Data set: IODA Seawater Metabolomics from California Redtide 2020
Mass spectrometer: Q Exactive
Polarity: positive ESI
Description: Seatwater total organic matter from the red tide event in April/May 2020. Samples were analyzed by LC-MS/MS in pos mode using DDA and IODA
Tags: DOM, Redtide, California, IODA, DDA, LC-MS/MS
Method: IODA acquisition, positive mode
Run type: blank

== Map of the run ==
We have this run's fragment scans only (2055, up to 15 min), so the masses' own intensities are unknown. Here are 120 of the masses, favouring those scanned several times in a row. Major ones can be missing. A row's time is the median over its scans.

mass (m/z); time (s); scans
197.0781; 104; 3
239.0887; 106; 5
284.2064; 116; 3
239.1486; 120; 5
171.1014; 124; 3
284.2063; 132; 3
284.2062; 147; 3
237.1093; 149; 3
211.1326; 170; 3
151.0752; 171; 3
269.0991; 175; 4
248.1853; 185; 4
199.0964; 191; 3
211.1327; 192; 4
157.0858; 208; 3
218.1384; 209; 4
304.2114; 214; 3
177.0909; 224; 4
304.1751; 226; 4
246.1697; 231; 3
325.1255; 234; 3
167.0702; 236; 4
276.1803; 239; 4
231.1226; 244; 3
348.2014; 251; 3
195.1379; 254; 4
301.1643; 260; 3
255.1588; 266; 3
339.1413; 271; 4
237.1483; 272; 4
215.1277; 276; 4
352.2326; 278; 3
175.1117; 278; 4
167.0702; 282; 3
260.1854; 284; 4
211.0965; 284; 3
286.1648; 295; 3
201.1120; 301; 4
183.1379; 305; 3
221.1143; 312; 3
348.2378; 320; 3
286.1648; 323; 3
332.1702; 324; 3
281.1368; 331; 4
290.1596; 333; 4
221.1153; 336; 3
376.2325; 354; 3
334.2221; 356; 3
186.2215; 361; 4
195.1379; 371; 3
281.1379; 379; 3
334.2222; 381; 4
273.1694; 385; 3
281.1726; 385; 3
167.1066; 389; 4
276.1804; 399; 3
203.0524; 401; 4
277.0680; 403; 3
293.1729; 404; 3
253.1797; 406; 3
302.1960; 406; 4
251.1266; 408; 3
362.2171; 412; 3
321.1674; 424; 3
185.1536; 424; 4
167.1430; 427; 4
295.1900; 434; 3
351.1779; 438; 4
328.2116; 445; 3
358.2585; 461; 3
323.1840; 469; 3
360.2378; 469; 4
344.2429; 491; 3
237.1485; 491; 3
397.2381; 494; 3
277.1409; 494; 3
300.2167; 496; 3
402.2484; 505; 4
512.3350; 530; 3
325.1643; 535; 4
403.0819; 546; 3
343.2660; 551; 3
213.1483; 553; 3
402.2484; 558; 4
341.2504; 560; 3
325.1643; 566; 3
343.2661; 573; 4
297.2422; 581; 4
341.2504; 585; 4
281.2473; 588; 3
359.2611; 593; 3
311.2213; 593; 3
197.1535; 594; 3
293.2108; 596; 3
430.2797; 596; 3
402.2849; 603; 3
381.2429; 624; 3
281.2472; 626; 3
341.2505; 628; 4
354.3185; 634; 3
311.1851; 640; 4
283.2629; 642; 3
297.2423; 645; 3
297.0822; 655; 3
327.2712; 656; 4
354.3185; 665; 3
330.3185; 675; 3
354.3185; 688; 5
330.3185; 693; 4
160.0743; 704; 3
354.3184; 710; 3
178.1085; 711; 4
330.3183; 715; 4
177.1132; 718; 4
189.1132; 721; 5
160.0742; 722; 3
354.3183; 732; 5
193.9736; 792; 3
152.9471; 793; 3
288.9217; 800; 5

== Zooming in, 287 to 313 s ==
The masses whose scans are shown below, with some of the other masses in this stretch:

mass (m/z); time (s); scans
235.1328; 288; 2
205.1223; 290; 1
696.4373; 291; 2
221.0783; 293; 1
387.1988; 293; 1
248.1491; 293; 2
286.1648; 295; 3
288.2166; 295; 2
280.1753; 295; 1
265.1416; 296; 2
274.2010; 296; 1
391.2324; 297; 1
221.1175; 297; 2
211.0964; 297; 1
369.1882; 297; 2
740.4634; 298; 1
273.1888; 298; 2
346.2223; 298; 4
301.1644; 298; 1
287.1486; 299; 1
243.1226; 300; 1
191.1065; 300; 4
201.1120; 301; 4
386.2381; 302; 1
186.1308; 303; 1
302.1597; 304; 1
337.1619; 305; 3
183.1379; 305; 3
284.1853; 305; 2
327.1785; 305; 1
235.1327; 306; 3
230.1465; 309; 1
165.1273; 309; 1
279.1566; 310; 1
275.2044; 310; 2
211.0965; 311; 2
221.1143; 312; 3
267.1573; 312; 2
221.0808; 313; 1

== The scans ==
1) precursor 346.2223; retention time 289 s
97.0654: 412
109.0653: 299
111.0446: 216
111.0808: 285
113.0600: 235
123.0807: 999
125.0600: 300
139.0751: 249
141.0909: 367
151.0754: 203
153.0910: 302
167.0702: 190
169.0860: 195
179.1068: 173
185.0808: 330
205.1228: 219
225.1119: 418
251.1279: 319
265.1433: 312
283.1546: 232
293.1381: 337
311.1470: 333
C17H32NO6+; most likely C17H28O6 as [M+NH4]+. No structure assigned.
Fragment ions: 97.0654 C6H9O+; 109.0653 C7H9O+; 111.0446 C6H7O2+; 111.0808 C7H11O+; 113.0600 C6H9O2+; 125.0600 C7H9O2+; 139.0751 C8H11O2+; 141.0909 C8H13O2+; 151.0754 C9H11O2+; 153.0910 C9H13O2+; 167.0702 C9H11O3+; 169.0860 C9H13O3+; 179.1068 C11H15O2+; 185.0808 C9H13O4+; 251.1279 C14H19O4+; 265.1433 C15H21O4+; 283.1546 C15H23O5+

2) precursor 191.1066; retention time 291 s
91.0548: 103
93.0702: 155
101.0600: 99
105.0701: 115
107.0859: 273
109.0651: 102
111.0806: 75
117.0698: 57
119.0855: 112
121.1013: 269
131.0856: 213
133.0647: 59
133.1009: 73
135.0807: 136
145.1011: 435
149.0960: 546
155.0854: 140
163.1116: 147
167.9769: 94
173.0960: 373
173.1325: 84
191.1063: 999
Ion formula C12H15O2+; adduct and structure open.
Fragment ions: 91.0548 C7H7+; 93.0702 C7H9+ (loss of C5H6O2); 101.0600 C5H9O2+ (loss of C7H6); 105.0701 C8H9+ (loss of C4H6O2); 107.0859 C8H11+ (loss of C4H4O2); 109.0651 C7H9O+ (loss of C5H6O); 111.0806 C7H11O+ (loss of C5H4O); 117.0698 C9H9+ (loss of C3H6O2); 119.0855 C9H11+ (loss of C3H4O2); 131.0856 C10H11+ (loss of C2H4O2); 133.0647 C9H9O+ (loss of C3H6O); 145.1011 C11H13+ (loss of CH2O2); 149.0960 C10H13O+ (loss of C2H2O); 155.0854 C12H11+ (loss of 2 H2O); 163.1116 C11H15O+ (loss of CO); 173.0960 C12H13O+ (loss of H2O); 191.1063 precursor

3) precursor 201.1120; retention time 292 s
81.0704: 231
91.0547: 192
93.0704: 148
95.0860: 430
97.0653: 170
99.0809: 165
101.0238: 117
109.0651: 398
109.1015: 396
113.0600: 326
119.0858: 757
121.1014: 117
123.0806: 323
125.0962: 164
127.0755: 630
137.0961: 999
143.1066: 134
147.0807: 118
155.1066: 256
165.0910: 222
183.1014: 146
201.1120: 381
Ion formula C10H17O4+; adduct and structure open.
Fragment ions: 81.0704 C6H9+; 91.0547 C7H7+; 93.0704 C7H9+; 95.0860 C7H11+; 97.0653 C6H9O+; 99.0809 C6H11O+; 101.0238 C4H5O3+; 109.0651 C7H9O+ (loss of C3H8O3); 109.1015 C8H13+ (loss of C2H4O4); 113.0600 C6H9O2+ (loss of C4H8O2); 119.0858 C9H11+; 125.0962 C8H13O+ (loss of C2H4O3); 127.0755 C7H11O2+ (loss of C3H6O2); 143.1066 C8H15O2+ (loss of C2H2O2); 147.0807 C10H11O+ (loss of 3 H2O); 155.1066 C9H15O2+ (loss of CH2O2); 165.0910 C10H13O2+ (loss of 2 H2O); 183.1014 C10H15O3+ (loss of H2O); 201.1120 precursor

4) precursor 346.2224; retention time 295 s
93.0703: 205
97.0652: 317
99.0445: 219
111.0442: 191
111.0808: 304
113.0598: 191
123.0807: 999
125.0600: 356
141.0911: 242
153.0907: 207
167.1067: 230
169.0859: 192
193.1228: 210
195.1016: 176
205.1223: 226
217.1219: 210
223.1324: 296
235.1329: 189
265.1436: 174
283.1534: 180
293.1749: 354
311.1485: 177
C17H32NO6+; most likely C17H28O6 as [M+NH4]+. No structure assigned.
Fragment ions: 93.0703 C7H9+; 97.0652 C6H9O+; 99.0445 C5H7O2+; 111.0442 C6H7O2+; 111.0808 C7H11O+; 113.0598 C6H9O2+; 125.0600 C7H9O2+; 141.0911 C8H13O2+; 153.0907 C9H13O2+; 167.1067 C10H15O2+; 169.0859 C9H13O3+; 235.1329 C14H19O3+; 265.1436 C15H21O4+; 293.1749 C17H25O4+ (loss of 2 H2O + NH3)

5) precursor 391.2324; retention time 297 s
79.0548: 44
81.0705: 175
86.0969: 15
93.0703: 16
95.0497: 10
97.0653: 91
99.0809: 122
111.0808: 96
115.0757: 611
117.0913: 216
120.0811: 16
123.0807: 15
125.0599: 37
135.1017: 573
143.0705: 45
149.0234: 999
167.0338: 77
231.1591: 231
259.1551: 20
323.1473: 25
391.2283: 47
Best ion formula, uncertain: C19H35O8+. The call may need more than this one scan.
Fragment ions: 79.0548 C6H7+; 81.0705 C6H9+; 97.0653 C6H9O+; 99.0809 C6H11O+; 111.0808 C7H11O+; 115.0757 C6H11O2+; 117.0913 C6H13O2+; 135.1017 C6H15O3+; 143.0705 C7H11O3+; 149.0234 C8H5O3+; 167.0338 C8H7O4+; 231.1591 C12H23O4+

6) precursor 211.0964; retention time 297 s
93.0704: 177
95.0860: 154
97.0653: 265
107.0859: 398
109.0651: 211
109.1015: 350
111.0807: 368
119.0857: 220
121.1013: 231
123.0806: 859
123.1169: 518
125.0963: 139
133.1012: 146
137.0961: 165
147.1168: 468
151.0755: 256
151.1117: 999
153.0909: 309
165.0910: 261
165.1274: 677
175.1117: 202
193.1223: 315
Ion formula C11H15O4+; adduct and structure open.
Fragment ions: 93.0704 C7H9+; 95.0860 C7H11+; 97.0653 C6H9O+; 107.0859 C8H11+; 109.0651 C7H9O+; 109.1015 C8H13+; 111.0807 C7H11O+; 119.0857 C9H11+ (loss of C2H4O4); 123.1169 C9H15+ (loss of C2O4); 125.0963 C8H13O+ (loss of C3H2O3); 151.0755 C9H11O2+ (loss of C2H4O2); 153.0909 C9H13O2+ (loss of C2H2O2); 165.0910 C10H13O2+ (loss of CH2O2)

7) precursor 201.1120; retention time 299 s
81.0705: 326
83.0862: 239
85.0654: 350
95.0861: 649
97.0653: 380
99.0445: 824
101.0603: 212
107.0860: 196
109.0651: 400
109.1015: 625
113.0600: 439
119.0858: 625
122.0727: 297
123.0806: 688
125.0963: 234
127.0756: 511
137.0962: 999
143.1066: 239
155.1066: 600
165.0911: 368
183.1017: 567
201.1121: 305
Ion formula C10H17O4+; adduct and structure open.
Fragment ions: 81.0705 C6H9+; 83.0862 C6H11+; 85.0654 C5H9O+; 95.0861 C7H11+; 97.0653 C6H9O+; 99.0445 C5H7O2+; 101.0603 C5H9O2+; 107.0860 C8H11+ (loss of C2H6O4); 109.0651 C7H9O+ (loss of C3H8O3); 109.1015 C8H13+ (loss of C2H4O4); 113.0600 C6H9O2+ (loss of C4H8O2); 119.0858 C9H11+; 122.0727 C8H10O+•; 125.0963 C8H13O+ (loss of C2H4O3); 127.0756 C7H11O2+ (loss of C3H6O2); 143.1066 C8H15O2+ (loss of C2H2O2); 155.1066 C9H15O2+ (loss of CH2O2); 165.0911 C10H13O2+ (loss of 2 H2O); 183.1017 C10H15O3+ (loss of H2O); 201.1121 precursor

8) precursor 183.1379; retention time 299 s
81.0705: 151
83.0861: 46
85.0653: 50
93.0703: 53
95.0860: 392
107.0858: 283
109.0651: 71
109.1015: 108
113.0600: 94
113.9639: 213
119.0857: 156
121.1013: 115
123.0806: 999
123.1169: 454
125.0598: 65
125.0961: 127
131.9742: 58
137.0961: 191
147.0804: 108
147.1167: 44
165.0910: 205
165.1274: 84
C11H19O2+; most likely C11H18O2 as [M+H]+. No structure assigned.
Fragment ions: 81.0705 C6H9+; 83.0861 C6H11+; 85.0653 C5H9O+ (loss of C6H10O); 93.0703 C7H9+ (loss of C4H10O2); 95.0860 C7H11+ (loss of C4H8O2); 107.0858 C8H11+ (loss of C3H8O2); 109.0651 C7H9O+ (loss of C4H10O); 109.1015 C8H13+ (loss of C3H6O2); 113.0600 C6H9O2+ (loss of C5H10); 119.0857 C9H11+; 123.1169 C9H15+ (loss of C2H4O2); 125.0598 C7H9O2+ (loss of C4H10); 125.0961 C8H13O+ (loss of C3H6O); 147.1167 C11H15+ (loss of 2 H2O); 165.1274 C11H17O+ (loss of H2O)

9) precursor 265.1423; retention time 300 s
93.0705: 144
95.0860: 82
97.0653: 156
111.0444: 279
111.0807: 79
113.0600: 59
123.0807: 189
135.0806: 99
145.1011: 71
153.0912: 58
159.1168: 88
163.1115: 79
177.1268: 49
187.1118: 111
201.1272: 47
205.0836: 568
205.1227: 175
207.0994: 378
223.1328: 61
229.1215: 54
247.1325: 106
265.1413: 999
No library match. No formula scored well. Mass differences fit H2O to 247.1325, C2H2O to 223.1328, C2H4O2 to 205.1227. Low-mass fragments fit 159.1168 C12H15+, 145.1011 C11H13+, 113.0600 C6H9O2+, 111.0807 C7H11O+, 111.0444 C6H7O2+, 97.0653 C6H9O+, 95.0860 C7H11+, 93.0705 C7H9+.

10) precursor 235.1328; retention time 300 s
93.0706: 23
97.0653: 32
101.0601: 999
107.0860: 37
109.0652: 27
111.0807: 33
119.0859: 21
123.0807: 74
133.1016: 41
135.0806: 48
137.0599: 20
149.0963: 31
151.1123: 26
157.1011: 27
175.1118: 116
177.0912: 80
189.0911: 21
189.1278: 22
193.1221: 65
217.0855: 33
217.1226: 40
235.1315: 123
Ion formula C14H19O3+; adduct and structure open.
Fragment ions: 101.0601 C5H9O2+; 175.1118 C12H15O+ (loss of C2H4O2); 177.0912 C11H13O2+ (loss of C3H6O); 193.1221 C12H17O2+ (loss of C2H2O); 235.1315 precursor

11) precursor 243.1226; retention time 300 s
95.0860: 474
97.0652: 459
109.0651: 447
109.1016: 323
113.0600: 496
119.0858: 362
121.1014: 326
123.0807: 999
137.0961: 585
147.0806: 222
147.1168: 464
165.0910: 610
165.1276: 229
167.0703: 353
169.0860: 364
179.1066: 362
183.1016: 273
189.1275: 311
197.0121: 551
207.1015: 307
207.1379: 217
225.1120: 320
C12H19O5+; most likely C12H18O5 as [M+H]+. No structure assigned.
Fragment ions: 95.0860 C7H11+; 97.0652 C6H9O+; 109.0651 C7H9O+; 109.1016 C8H13+; 113.0600 C6H9O2+; 119.0858 C9H11+; 147.0806 C10H11O+; 147.1168 C11H15+ (loss of CH4O5); 165.0910 C10H13O2+ (loss of C2H6O3); 165.1276 C11H17O+ (loss of CH2O4); 167.0703 C9H11O3+ (loss of C3H8O2); 169.0860 C9H13O3+ (loss of C3H6O2); 179.1066 C11H15O2+ (loss of CH2O2 + H2O); 183.1016 C10H15O3+ (loss of C2H4O2); 207.1015 C12H15O3+ (loss of 2 H2O); 225.1120 C12H17O4+ (loss of H2O)

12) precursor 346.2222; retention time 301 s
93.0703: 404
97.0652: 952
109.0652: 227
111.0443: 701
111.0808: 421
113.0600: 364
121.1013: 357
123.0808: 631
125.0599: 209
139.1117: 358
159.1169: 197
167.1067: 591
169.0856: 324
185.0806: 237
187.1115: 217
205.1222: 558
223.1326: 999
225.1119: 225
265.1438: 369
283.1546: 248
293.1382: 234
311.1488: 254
C17H32NO6+; most likely C17H28O6 as [M+NH4]+. No structure assigned.
Fragment ions: 93.0703 C7H9+; 97.0652 C6H9O+; 109.0652 C7H9O+; 111.0443 C6H7O2+; 111.0808 C7H11O+; 113.0600 C6H9O2+; 125.0599 C7H9O2+; 139.1117 C9H15O+; 159.1169 C12H15+; 167.1067 C10H15O2+; 169.0856 C9H13O3+; 185.0806 C9H13O4+; 187.1115 C13H15O+; 265.1438 C15H21O4+; 283.1546 C15H23O5+

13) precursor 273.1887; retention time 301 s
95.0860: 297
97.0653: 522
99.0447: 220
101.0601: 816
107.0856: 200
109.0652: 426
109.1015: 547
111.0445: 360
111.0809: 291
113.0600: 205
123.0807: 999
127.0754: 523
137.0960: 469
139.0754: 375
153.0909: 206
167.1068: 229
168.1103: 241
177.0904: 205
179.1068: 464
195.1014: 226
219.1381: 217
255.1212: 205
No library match. Tentative formulas, best first: C15H29O2S+, score 0.53. If C15H29O2S+: assigned product ions: 167.1068 C10H15O2+, 153.0909 C9H13O2+, 139.0754 C8H11O2+, 127.0754 C7H11O2+, 113.0600 C6H9O2+, 111.0809 C7H11O+, 111.0445 C6H7O2+, 109.1015 C8H13+, 109.0652 C7H9O+, 107.0856 C8H11+, 101.0601 C5H9O2+, 99.0447 C5H7O2+, 97.0653 C6H9O+, 95.0860 C7H11+.

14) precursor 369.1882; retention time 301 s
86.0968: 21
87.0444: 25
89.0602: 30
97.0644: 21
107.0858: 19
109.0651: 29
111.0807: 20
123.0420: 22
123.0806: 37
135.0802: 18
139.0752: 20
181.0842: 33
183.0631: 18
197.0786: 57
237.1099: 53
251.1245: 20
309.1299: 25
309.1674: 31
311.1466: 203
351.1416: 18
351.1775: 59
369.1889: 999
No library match. No formula scored well. Mass differences fit C2H4O2 to 309.1674. Low-mass fragments fit 111.0807 C7H11O+, 109.0651 C7H9O+, 107.0858 C8H11+, 89.0602 C4H9O2+, 87.0444 C4H7O2+, 86.0968 C5H12N+.

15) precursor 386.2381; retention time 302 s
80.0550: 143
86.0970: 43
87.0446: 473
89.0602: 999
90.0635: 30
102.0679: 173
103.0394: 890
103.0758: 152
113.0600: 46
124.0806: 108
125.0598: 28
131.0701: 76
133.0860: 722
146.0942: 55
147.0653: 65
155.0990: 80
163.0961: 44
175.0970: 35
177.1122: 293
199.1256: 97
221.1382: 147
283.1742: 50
C16H36NO9+; most likely C16H32O9 as [M+NH4]+. No structure assigned.
Fragment ions: 87.0446 C4H7O2+; 89.0602 C4H9O2+; 103.0394 C4H7O3+; 103.0758 C5H11O2+; 113.0600 C6H9O2+; 131.0701 C6H11O3+; 147.0653 C6H11O4+; 163.0961 C7H15O4+; 177.1122 C8H17O4+; 221.1382 C10H21O5+

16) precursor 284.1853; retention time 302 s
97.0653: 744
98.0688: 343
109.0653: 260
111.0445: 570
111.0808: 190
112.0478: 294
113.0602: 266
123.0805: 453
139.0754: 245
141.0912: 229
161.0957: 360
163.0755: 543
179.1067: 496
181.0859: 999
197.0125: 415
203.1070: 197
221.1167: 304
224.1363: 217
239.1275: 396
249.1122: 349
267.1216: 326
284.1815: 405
Best ion formula, uncertain: C15H26NO4+.
Fragment ions: 97.0653 C6H9O+; 109.0653 C7H9O+; 111.0445 C6H7O2+; 111.0808 C7H11O+; 113.0602 C6H9O2+; 139.0754 C8H11O2+; 141.0912 C8H13O2+; 179.1067 C11H15O2+; 181.0859 C10H13O3+; 203.1070 C13H15O2+; 239.1275 C13H19O4+ (loss of C2H7N)

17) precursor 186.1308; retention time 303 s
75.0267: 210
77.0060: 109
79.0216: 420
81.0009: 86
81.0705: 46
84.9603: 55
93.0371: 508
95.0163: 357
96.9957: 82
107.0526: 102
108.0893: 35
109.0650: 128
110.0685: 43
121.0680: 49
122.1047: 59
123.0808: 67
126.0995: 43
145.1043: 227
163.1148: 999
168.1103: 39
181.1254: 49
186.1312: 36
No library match. No formula scored well.

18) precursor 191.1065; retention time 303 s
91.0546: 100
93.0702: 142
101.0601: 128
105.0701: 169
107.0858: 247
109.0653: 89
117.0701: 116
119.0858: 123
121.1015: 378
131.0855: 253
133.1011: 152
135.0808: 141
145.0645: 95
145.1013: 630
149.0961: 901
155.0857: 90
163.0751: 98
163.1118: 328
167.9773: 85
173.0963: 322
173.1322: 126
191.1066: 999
Ion formula C12H15O2+; adduct and structure open.
Fragment ions: 91.0546 C7H7+; 93.0702 C7H9+ (loss of C5H6O2); 101.0601 C5H9O2+ (loss of C7H6); 105.0701 C8H9+ (loss of C4H6O2); 107.0858 C8H11+ (loss of C4H4O2); 109.0653 C7H9O+ (loss of C5H6O); 117.0701 C9H9+ (loss of C3H6O2); 119.0858 C9H11+ (loss of C3H4O2); 131.0855 C10H11+ (loss of C2H4O2); 145.0645 C10H9O+ (loss of C2H6O); 145.1013 C11H13+ (loss of CH2O2); 149.0961 C10H13O+ (loss of C2H2O); 155.0857 C12H11+ (loss of 2 H2O); 163.0751 C10H11O2+ (loss of C2H4); 163.1118 C11H15O+ (loss of CO); 173.0963 C12H13O+ (loss of H2O); 191.1066 precursor

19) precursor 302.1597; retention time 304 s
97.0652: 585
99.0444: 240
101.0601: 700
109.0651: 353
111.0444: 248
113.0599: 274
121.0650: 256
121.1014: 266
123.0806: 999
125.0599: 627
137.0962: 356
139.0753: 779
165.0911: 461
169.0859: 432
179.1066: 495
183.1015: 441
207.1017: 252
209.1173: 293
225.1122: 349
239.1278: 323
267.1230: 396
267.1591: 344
C14H24NO6+; most likely C14H20O6 as [M+NH4]+. No structure assigned.
Fragment ions: 97.0652 C6H9O+; 99.0444 C5H7O2+; 101.0601 C5H9O2+; 109.0651 C7H9O+; 111.0444 C6H7O2+; 113.0599 C6H9O2+; 121.0650 C8H9O+; 125.0599 C7H9O2+; 139.0753 C8H11O2+; 165.0911 C10H13O2+; 169.0859 C9H13O3+; 179.1066 C11H15O2+; 183.1015 C10H15O3+; 207.1017 C12H15O3+; 209.1173 C12H17O3+ (loss of C2H7NO3); 225.1122 C12H17O4+ (loss of C2H7NO2); 239.1278 C13H19O4+ (loss of CH5NO2); 267.1230 C14H19O5+ (loss of H2O + NH3)

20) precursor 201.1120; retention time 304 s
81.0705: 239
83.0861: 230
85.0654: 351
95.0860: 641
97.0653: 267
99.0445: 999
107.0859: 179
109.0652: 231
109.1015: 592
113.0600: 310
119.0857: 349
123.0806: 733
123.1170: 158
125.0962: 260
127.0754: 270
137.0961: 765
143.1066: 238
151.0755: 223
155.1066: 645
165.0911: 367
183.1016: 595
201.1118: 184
Ion formula C10H17O4+; adduct and structure open.
Fragment ions: 81.0705 C6H9+; 83.0861 C6H11+; 85.0654 C5H9O+; 95.0860 C7H11+; 97.0653 C6H9O+; 99.0445 C5H7O2+; 107.0859 C8H11+ (loss of C2H6O4); 109.0652 C7H9O+ (loss of C3H8O3); 109.1015 C8H13+ (loss of C2H4O4); 113.0600 C6H9O2+ (loss of C4H8O2); 119.0857 C9H11+; 123.1170 C9H15+ (loss of CH2O4); 125.0962 C8H13O+ (loss of C2H4O3); 127.0754 C7H11O2+ (loss of C3H6O2); 143.1066 C8H15O2+ (loss of C2H2O2); 151.0755 C9H11O2+; 155.1066 C9H15O2+ (loss of CH2O2); 165.0911 C10H13O2+ (loss of 2 H2O); 183.1016 C10H15O3+ (loss of H2O); 201.1118 precursor

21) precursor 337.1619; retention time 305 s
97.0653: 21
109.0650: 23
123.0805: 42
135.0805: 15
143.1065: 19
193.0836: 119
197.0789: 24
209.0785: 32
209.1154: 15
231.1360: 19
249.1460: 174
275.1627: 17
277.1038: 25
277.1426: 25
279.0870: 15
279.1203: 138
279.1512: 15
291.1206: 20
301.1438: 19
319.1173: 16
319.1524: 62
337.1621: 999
C16H26NaO6+; most likely C16H26O6 as [M+Na]+. No structure assigned.
Fragment ions: 97.0653 C6H9O+; 109.0650 C7H9O+; 143.1065 C8H15O2+; 193.0836 C9H14NaO3+; 197.0789 C8H14NaO4+; 209.0785 C9H14NaO4+; 209.1154 C10H18NaO3+; 231.1360 C13H20NaO2+; 249.1460 C13H22NaO3+ (loss of C3H4O3); 275.1627 C15H24NaO3+ (loss of CH2O3); 277.1426 C14H22NaO4+ (loss of C2H4O2); 279.1203 C13H20NaO5+ (loss of C3H6O); 291.1206 C14H20NaO5+ (loss of C2H6O); 319.1524 C16H24NaO5+ (loss of H2O); 337.1621 precursor

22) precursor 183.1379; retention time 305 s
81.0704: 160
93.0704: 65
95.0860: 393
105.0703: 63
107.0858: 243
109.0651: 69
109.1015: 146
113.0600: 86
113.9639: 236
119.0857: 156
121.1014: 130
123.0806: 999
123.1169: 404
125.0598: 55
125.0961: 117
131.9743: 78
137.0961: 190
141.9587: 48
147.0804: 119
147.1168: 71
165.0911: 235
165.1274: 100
C11H19O2+; most likely C11H18O2 as [M+H]+. No structure assigned.
Fragment ions: 81.0704 C6H9+; 93.0704 C7H9+ (loss of C4H10O2); 95.0860 C7H11+ (loss of C4H8O2); 105.0703 C8H9+; 107.0858 C8H11+ (loss of C3H8O2); 109.0651 C7H9O+ (loss of C4H10O); 109.1015 C8H13+ (loss of C3H6O2); 113.0600 C6H9O2+ (loss of C5H10); 119.0857 C9H11+; 123.1169 C9H15+ (loss of C2H4O2); 125.0598 C7H9O2+ (loss of C4H10); 125.0961 C8H13O+ (loss of C3H6O); 147.1168 C11H15+ (loss of 2 H2O); 165.1274 C11H17O+ (loss of H2O)

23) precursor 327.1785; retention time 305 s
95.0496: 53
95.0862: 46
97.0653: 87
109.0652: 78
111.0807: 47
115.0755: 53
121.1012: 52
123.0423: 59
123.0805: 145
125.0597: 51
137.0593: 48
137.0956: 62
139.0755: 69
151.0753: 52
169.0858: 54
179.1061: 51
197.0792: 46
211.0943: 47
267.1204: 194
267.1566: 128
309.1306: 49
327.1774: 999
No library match. No formula scored well. Low-mass fragments fit 111.0807 C7H11O+, 109.0652 C7H9O+, 97.0653 C6H9O+, 95.0862 C7H11+, 95.0496 C6H7O+.

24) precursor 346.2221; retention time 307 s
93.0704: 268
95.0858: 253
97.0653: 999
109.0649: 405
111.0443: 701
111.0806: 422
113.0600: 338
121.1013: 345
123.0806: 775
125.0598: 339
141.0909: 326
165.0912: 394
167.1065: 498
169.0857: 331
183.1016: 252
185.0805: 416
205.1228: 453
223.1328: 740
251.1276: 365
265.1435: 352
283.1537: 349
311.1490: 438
C17H32NO6+; most likely C17H28O6 as [M+NH4]+. No structure assigned.
Fragment ions: 93.0704 C7H9+; 95.0858 C7H11+; 97.0653 C6H9O+; 109.0649 C7H9O+; 111.0443 C6H7O2+; 111.0806 C7H11O+; 113.0600 C6H9O2+; 125.0598 C7H9O2+; 141.0909 C8H13O2+; 165.0912 C10H13O2+; 167.1065 C10H15O2+; 169.0857 C9H13O3+; 183.1016 C10H15O3+; 185.0805 C9H13O4+; 251.1276 C14H19O4+; 265.1435 C15H21O4+; 283.1537 C15H23O5+

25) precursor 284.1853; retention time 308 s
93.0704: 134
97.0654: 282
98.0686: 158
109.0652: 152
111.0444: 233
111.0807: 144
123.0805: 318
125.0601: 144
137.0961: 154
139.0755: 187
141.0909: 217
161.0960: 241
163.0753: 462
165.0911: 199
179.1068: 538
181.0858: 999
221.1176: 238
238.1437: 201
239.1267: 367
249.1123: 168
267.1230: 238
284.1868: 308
Best ion formula, uncertain: C15H26NO4+.
Fragment ions: 93.0704 C7H9+; 97.0654 C6H9O+; 109.0652 C7H9O+; 111.0444 C6H7O2+; 111.0807 C7H11O+; 125.0601 C7H9O2+; 139.0755 C8H11O2+; 141.0909 C8H13O2+; 165.0911 C10H13O2+; 179.1068 C11H15O2+; 181.0858 C10H13O3+; 221.1176 C13H17O3+; 238.1437 C13H20NO3+ (loss of C2H6O); 284.1868 precursor

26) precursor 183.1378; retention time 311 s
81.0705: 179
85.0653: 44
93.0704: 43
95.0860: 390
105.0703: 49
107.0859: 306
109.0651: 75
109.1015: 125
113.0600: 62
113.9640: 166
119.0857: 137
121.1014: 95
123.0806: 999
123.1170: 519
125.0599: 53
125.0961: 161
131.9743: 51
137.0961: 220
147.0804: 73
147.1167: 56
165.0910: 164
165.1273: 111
C11H19O2+; most likely C11H18O2 as [M+H]+. No structure assigned.
Fragment ions: 81.0705 C6H9+; 85.0653 C5H9O+ (loss of C6H10O); 93.0704 C7H9+ (loss of C4H10O2); 95.0860 C7H11+ (loss of C4H8O2); 105.0703 C8H9+; 107.0859 C8H11+ (loss of C3H8O2); 109.0651 C7H9O+ (loss of C4H10O); 109.1015 C8H13+ (loss of C3H6O2); 113.0600 C6H9O2+ (loss of C5H10); 119.0857 C9H11+; 123.1170 C9H15+ (loss of C2H4O2); 125.0599 C7H9O2+ (loss of C4H10); 125.0961 C8H13O+ (loss of C3H6O); 147.1167 C11H15+ (loss of 2 H2O); 165.1273 C11H17O+ (loss of H2O)

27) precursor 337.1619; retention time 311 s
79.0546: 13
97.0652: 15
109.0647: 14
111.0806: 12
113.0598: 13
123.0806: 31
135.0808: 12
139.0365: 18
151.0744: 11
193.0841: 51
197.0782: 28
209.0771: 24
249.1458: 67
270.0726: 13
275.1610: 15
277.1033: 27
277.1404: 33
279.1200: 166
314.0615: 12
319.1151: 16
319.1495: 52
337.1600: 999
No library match. No formula scored well. Low-mass fragments fit 113.0598 C6H9O2+, 97.0652 C6H9O+, 79.0546 C6H7+.

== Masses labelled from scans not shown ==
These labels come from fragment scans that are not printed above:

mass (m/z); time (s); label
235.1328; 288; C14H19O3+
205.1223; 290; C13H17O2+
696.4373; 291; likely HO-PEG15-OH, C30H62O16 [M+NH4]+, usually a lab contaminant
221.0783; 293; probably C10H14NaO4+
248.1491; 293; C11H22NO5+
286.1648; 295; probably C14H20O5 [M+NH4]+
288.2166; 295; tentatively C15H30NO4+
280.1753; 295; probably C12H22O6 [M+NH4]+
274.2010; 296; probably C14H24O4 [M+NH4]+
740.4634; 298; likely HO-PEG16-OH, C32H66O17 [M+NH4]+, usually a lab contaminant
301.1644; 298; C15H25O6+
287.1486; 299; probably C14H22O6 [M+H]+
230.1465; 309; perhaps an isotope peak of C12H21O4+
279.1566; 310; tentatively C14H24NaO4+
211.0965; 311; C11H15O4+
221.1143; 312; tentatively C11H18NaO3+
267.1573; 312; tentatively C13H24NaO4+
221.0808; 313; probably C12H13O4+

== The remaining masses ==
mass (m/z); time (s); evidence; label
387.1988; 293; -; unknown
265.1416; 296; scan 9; unknown
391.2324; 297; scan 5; tentatively C19H35O8+
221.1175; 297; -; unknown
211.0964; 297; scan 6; C11H15O4+
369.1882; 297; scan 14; unknown
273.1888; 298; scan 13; unknown
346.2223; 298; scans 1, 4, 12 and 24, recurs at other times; probably C17H28O6 [M+NH4]+ (perhaps background, or a peak's tail)
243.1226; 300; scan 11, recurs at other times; probably C12H18O5 [M+H]+ (perhaps background, or a peak's tail)
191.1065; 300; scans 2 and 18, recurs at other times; C12H15O2+ (perhaps background, or a peak's tail)
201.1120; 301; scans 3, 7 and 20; C10H17O4+
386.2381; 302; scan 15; probably C16H32O9 [M+NH4]+
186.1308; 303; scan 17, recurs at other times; unknown (perhaps background, or a peak's tail)
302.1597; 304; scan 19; probably C14H20O6 [M+NH4]+
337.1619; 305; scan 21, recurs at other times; probably C16H26O6 [M+Na]+ (perhaps background, or a peak's tail)
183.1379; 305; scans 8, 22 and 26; probably C11H18O2 [M+H]+
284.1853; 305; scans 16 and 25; tentatively C15H26NO4+
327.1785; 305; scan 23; unknown
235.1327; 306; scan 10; C14H19O3+
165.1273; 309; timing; probably [M+H-H2O]+ of the molecule that gives 183.1379 (C11H18O2)
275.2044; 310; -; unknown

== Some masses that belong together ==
- At 305 s, 2 masses probably come from one molecule, C11H18O2: 183.1379 [M+H]+ and 165.1273 [M+H-H2O]+.